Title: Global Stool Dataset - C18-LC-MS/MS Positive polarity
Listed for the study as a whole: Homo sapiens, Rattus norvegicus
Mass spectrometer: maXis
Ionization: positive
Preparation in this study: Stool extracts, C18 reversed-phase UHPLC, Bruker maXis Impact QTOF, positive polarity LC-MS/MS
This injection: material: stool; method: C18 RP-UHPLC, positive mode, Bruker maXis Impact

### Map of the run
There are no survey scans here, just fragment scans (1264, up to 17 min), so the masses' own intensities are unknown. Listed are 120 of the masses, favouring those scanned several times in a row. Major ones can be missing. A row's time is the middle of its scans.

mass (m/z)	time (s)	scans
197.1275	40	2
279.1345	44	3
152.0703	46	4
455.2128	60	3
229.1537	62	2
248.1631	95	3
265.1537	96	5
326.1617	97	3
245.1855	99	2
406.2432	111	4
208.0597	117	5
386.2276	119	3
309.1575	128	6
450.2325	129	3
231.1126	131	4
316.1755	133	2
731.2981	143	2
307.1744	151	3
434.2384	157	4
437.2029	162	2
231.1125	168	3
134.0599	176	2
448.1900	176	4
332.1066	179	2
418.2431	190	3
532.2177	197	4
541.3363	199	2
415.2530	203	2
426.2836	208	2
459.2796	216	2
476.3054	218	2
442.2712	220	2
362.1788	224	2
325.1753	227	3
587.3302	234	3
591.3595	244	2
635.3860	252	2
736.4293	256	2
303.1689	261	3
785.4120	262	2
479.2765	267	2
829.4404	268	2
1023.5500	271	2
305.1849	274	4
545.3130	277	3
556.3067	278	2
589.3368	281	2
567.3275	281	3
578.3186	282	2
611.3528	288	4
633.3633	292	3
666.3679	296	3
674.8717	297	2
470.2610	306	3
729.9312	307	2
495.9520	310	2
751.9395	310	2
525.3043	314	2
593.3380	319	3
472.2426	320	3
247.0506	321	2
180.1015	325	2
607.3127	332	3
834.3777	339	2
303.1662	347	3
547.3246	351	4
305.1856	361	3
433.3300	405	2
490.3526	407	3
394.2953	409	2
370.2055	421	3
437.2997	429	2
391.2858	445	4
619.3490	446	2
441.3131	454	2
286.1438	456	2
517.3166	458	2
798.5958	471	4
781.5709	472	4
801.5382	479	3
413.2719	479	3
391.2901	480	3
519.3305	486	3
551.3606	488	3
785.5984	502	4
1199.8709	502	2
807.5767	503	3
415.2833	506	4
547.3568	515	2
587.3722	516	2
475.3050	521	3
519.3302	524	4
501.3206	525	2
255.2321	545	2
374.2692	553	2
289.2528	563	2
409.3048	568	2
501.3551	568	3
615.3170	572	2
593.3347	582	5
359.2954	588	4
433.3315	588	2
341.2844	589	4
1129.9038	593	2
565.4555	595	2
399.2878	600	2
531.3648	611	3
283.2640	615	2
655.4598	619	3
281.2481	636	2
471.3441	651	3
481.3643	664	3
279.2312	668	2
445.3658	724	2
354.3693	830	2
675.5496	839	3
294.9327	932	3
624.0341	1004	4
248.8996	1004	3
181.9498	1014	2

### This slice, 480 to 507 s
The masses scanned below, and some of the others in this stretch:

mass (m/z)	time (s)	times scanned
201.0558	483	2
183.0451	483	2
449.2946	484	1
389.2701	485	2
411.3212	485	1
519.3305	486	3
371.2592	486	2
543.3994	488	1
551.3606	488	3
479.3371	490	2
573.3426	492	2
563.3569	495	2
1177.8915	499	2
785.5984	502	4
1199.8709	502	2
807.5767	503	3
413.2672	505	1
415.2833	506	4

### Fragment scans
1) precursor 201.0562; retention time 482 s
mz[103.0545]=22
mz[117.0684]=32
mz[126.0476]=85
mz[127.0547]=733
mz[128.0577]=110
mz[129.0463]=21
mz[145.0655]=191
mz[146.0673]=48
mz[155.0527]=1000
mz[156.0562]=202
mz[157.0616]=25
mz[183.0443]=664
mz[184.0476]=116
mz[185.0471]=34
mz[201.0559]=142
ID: C12H9O3+; most likely C12H8O3 as [M+H]+. No structure assigned. Estimated probability 0.81.
Assigned peaks:
127.0547 C10H7+ (C2H2O3 lost)
145.0655 C10H9O+ (C2O2 lost)
183.0443 C12H7O2+ (H2O lost)
201.0559 C12H9O3+ precursor

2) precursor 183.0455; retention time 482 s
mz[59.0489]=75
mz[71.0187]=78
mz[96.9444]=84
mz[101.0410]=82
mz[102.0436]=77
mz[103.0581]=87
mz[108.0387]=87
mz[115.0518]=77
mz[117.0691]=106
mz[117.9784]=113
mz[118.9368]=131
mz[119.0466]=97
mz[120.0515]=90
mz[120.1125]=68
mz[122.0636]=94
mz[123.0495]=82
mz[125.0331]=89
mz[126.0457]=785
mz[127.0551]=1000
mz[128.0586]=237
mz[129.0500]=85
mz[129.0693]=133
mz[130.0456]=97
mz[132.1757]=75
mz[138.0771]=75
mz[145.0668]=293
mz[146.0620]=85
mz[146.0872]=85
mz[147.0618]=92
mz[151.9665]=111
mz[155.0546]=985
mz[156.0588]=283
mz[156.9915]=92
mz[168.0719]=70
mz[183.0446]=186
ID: Comes out with scan 1, and together they fit one molecule, C12H8O3, as [M+H]+ there and [M+H-H2O]+ here. The ion is then C12H7O2+.

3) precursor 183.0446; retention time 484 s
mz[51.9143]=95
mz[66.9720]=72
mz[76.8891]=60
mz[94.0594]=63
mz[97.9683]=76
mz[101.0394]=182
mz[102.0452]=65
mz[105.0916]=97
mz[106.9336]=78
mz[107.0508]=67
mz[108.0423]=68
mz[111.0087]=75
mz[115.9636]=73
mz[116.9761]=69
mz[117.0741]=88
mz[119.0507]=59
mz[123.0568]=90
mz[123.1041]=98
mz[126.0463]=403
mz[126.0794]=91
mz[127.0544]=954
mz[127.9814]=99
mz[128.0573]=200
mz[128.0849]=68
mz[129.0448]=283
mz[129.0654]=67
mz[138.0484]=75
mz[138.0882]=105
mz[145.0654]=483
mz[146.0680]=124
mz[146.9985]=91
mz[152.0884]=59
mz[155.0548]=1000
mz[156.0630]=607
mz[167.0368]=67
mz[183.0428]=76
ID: Comes out with scan 1, and the two masses fit one molecule, C12H8O3, as [M+H]+ there and [M+H-H2O]+ here. The ion is then C12H7O2+.

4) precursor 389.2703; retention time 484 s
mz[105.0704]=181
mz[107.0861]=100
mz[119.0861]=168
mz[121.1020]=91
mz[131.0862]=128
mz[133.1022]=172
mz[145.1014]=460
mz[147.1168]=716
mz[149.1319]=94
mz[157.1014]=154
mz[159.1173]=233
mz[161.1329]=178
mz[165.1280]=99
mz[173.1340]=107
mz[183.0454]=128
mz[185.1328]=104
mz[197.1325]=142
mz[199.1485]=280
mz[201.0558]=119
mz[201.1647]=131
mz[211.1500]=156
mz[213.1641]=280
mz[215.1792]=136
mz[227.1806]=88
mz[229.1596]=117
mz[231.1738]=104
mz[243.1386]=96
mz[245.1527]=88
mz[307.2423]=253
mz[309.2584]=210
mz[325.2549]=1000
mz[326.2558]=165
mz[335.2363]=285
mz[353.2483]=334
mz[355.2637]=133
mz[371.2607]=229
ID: The ion is C24H37O4+. Estimated probability 1.00. Class: Steroids and steroid derivatives.
Assigned peaks:
105.0704 C8H9+
107.0861 C8H11+
119.0861 C9H11+
121.1020 C9H13+
131.0862 C10H11+
133.1022 C10H13+
145.1014 C11H13+
147.1168 C11H15+
149.1319 C11H17+
157.1014 C12H13+
159.1173 C12H15+
161.1329 C12H17+
165.1280 C11H17O+
185.1328 C14H17+
197.1325 C15H17+
199.1485 C15H19+
201.0558 C12H9O3+
201.1647 C15H21+
213.1641 C16H21+
215.1792 C16H23+
227.1806 C17H23+
229.1596 C16H21O+
231.1738 C16H23O+
243.1386 C16H19O2+
245.1527 C16H21O2+
307.2423 C23H31+
309.2584 C23H33+ (CH4O4 lost)
335.2363 C24H31O+ (3 H2O lost)
353.2483 C24H33O2+ (2 H2O lost)

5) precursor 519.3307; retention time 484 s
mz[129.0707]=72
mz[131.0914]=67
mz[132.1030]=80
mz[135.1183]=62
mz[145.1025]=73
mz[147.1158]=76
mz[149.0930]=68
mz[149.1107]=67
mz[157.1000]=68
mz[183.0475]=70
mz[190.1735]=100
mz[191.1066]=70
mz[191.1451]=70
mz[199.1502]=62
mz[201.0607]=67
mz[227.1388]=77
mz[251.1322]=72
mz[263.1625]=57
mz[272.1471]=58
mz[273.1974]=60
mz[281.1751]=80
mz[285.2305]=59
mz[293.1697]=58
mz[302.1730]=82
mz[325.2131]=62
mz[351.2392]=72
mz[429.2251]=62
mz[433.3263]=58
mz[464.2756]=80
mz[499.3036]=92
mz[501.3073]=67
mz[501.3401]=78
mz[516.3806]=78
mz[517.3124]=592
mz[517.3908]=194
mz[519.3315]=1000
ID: Low-mass fragments fit 132.1030 C6H14NO2+, 129.0707 C10H9+. No confident formula. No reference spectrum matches.

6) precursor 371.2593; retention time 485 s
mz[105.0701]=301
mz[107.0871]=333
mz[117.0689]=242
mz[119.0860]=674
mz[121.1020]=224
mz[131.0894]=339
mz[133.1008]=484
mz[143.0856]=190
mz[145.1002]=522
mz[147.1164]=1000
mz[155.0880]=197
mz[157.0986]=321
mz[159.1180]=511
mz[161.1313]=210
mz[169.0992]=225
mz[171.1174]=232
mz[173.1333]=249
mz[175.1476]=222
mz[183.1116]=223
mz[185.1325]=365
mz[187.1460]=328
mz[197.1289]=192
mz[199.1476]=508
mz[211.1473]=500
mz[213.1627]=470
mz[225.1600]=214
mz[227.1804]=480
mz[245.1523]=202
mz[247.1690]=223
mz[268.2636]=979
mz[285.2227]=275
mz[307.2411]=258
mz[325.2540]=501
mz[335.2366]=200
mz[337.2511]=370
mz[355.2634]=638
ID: Tentatively 3,12-Diketocholanic acid, CC(CCC(=O)O)C1CCC2C3CCC4CC(=O)CCC4(C)C3CC(=O)C12C or a related isomer (C24H36O4, [M+H-H2O]+). Estimated probability 0.51. Class: Steroids and steroid derivatives.
Chance of each structure for C24H36O4 [M+H-H2O]+:
3,12-Diketocholanic acid, CC(CCC(=O)O)C1CCC2C3CCC4CC(=O)CCC4(C)C3CC(=O)C12C, p=0.40
3,6-Diketocholanic acid, CC(CCC(=O)O)C1CCC2C3CC(=O)C4CC(=O)CCC4(C)C3CCC12C, p=0.06
3,7-Diketocholanic acid, CC(CCC(=O)O)C1CCC2C3C(=O)CC4CC(=O)CCC4(C)C3CCC12C, p=0.04
3beta-Hydroxy-19-oxochol-5-en-24-oic Acid, CC(CCC(=O)O)C1CCC2C3CC=C4CC(O)CCC4(C=O)C3CCC12C, p=0.03
none of these, p=0.47
Assigned peaks:
105.0701 C8H9+
117.0689 C9H9+
119.0860 C9H11+
121.1020 C9H13+
133.1008 C10H13+
143.0856 C11H11+
145.1002 C11H13+
147.1164 C11H15+
161.1313 C12H17+
171.1174 C13H15+
173.1333 C13H17+
175.1476 C13H19+
185.1325 C14H17+
199.1476 C15H19+
211.1473 C16H19+
213.1627 C16H21+
227.1804 C17H23+
245.1523 C16H21O2+
247.1690 C16H23O2+
285.2227 C20H29O+ (C4H6O2 lost)
307.2411 C23H31+ (CH2O2 + H2O lost)
325.2540 C23H33O+ (CH2O2 lost)
335.2366 C24H31O+ (2 H2O lost)

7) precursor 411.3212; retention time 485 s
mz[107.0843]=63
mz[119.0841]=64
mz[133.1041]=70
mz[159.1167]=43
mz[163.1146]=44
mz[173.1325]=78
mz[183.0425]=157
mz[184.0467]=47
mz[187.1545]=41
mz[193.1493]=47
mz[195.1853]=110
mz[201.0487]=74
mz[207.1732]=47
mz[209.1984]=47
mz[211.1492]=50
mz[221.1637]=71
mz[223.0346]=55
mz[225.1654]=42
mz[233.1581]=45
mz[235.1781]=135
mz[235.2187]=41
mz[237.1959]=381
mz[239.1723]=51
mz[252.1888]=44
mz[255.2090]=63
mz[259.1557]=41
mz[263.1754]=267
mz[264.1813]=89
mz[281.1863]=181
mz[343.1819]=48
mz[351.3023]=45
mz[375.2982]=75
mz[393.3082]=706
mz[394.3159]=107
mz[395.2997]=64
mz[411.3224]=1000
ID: C23H43N2O4+; most likely C23H42N2O4 as [M+H]+. No structure assigned. Estimated probability 0.74.
Assigned peaks:
107.0843 C8H11+
119.0841 C9H11+
159.1167 C12H15+
173.1325 C13H17+
195.1853 C12H23N2+
207.1732 C14H23O+
211.1492 C16H19+
221.1637 C13H21N2O+
237.1959 C14H25N2O+
281.1863 C15H25N2O3+
351.3023 C21H39N2O2+ (C2H4O2 lost)
375.2982 C23H39N2O2+ (2 H2O lost)
393.3082 C23H41N2O3+ (H2O lost)
411.3224 C23H43N2O4+ precursor

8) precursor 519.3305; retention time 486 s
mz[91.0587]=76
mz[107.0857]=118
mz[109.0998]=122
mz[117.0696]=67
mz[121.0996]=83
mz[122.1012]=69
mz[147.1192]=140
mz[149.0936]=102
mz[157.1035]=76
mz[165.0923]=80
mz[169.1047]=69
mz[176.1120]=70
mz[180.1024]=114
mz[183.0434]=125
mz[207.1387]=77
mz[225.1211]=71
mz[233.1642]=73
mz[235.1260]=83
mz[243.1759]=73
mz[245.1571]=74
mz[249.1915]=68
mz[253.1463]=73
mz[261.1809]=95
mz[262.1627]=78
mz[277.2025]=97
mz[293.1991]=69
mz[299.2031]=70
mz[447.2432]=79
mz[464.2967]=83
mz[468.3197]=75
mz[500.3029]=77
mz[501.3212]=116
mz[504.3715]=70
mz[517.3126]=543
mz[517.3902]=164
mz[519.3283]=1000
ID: Precursor loses H2O to 501.3212. Low-mass fragments fit 117.0696 C9H9+, 107.0857 C8H11+. No confident formula. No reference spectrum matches.

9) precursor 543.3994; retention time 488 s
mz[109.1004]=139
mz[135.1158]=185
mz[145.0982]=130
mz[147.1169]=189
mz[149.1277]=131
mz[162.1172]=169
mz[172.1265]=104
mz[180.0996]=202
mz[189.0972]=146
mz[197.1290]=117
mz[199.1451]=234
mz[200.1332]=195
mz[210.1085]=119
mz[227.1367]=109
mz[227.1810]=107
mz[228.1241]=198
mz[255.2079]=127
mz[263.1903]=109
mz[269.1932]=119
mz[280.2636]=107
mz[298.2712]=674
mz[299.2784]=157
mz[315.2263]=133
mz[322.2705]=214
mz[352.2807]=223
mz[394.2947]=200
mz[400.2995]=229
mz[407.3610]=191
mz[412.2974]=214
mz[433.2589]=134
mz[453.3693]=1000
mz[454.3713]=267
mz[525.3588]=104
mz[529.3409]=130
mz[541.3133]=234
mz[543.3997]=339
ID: Low-mass fragments fit 149.1277 C6H17N2O2+, 147.1169 C11H15+. No confident formula. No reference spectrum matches.

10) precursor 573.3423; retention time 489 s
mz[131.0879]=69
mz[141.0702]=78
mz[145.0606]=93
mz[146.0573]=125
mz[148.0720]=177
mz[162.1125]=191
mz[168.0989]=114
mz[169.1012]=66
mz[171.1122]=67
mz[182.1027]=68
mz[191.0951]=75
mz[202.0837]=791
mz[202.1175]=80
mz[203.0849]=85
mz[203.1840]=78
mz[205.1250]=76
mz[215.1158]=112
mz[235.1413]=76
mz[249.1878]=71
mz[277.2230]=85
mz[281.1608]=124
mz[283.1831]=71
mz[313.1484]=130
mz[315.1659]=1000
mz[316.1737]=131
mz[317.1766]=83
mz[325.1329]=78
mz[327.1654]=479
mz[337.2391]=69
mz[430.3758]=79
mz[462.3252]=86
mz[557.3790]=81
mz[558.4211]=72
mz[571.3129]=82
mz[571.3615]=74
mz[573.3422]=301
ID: Low-mass fragments fit 169.1012 C13H13+, 141.0702 C11H9+. No confident formula. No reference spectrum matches.

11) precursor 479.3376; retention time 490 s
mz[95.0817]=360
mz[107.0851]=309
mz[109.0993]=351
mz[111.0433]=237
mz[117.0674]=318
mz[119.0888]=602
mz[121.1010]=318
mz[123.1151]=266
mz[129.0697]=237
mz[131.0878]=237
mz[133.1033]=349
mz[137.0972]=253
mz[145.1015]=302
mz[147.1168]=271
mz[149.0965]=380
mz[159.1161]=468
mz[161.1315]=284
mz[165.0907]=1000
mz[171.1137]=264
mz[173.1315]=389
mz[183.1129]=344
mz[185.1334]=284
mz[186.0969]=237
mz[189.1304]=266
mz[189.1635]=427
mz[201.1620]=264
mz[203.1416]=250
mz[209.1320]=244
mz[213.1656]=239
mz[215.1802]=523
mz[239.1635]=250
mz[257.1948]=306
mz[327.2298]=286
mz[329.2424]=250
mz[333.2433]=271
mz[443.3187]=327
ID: Ion formula probably C28H47O6+. Estimated probability 0.76.
Assigned peaks:
107.0851 C8H11+
111.0433 C6H7O2+
121.1010 C9H13+
129.0697 C10H9+
137.0972 C9H13O+
145.1015 C11H13+
147.1168 C11H15+
149.0965 C10H13O+
159.1161 C12H15+
161.1315 C12H17+
165.0907 C10H13O2+
173.1315 C13H17+
185.1334 C14H17+
189.1635 C14H21+
201.1620 C15H21+
203.1416 C14H19O+
209.1320 C16H17+
215.1802 C16H23+
239.1635 C14H23O3+
333.2433 C21H33O3+

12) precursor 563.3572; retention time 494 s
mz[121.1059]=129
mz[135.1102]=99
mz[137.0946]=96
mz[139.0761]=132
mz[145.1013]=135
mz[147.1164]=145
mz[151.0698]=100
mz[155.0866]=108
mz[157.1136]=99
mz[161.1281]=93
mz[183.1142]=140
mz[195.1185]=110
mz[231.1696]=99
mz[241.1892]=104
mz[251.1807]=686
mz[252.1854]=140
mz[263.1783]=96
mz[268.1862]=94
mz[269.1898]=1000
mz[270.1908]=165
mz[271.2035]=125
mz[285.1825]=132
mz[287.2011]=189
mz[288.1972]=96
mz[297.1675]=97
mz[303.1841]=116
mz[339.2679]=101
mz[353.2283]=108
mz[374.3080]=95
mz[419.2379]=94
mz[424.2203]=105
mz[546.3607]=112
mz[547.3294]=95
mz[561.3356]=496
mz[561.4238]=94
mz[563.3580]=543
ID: Ion formula probably C32H51O8+. Estimated probability 0.80. Class: Steroids and steroid derivatives.
Assigned peaks:
137.0946 C9H13O+
139.0761 C8H11O2+
145.1013 C11H13+
147.1164 C11H15+
155.0866 C12H11+
251.1807 C19H23+
263.1783 C20H23+
269.1898 C19H25O+
271.2035 C19H27O+
285.1825 C19H25O2+
287.2011 C19H27O2+
297.1675 C16H25O5+
339.2679 C24H35O+
547.3294 C31H47O8+ (CH4 lost)
563.3580 C32H51O8+ precursor

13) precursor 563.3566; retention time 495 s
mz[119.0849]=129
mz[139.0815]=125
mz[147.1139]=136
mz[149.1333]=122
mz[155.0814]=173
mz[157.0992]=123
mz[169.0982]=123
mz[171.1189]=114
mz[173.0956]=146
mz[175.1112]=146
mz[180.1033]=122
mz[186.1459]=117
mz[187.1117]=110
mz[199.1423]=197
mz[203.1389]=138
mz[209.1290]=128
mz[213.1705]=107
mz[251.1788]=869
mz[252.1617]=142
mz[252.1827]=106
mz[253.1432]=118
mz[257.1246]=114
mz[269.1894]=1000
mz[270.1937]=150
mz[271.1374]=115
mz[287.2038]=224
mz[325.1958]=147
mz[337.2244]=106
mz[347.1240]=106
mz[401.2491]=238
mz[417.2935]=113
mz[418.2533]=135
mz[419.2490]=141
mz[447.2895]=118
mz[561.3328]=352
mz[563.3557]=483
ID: Ion formula probably C32H51O8+. This scan alone may not settle the call.

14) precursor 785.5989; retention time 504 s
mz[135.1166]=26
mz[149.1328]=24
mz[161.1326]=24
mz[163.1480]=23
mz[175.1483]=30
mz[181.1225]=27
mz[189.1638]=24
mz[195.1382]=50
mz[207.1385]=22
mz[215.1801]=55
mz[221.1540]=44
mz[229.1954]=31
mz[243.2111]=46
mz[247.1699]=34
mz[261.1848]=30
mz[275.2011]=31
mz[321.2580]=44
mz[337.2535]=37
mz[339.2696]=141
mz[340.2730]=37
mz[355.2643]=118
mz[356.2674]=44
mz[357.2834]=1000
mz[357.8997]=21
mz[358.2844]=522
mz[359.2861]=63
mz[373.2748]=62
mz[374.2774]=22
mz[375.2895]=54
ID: The ion is C48H81O8+. Some main peaks are unassigned, so the spectrum may be mixed.

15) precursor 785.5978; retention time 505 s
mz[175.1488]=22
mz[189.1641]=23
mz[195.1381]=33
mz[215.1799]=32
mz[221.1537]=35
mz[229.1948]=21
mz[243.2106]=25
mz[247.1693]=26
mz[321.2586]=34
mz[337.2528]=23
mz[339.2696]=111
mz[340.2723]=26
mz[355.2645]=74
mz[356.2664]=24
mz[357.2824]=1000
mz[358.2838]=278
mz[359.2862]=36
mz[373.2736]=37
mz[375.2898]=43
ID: The ion is C48H81O8+. Some main peaks are unassigned, so the spectrum may be mixed.

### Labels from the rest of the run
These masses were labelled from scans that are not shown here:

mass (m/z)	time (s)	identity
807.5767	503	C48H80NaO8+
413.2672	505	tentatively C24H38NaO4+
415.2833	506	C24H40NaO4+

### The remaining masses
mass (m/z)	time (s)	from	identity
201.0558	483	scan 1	probably C12H8O3 [M+H]+
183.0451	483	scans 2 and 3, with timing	probably [M+H-H2O]+ of the molecule that gives 201.0558 (C12H8O3)
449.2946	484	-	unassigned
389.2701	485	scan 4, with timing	probably [M+H]+ of the molecule that gives 371.2592 (tentatively 3,12-Diketocholanic acid or an isomer)
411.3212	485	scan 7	probably C23H42N2O4 [M+H]+
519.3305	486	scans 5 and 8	unassigned
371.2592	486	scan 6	tentatively 3,12-Diketocholanic acid or an isomer, C24H36O4 [M+H-H2O]+
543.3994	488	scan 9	unassigned
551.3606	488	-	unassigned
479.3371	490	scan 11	tentatively C28H47O6+
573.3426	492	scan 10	unassigned
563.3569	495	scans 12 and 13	tentatively C32H51O8+
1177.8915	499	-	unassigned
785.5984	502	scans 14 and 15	probably C48H81O8+ (the spectrum may be mixed)
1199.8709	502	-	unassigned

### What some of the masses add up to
- At 483 s, 2 masses probably come from one molecule, C12H8O3: 201.0558 [M+H]+ and 183.0451 [M+H-H2O]+.
- At 486 s, 2 masses probably come from one molecule, tentatively 3,12-Diketocholanic acid or an isomer (C24H36O4): 371.2592 [M+H-H2O]+ and 389.2701 [M+H]+.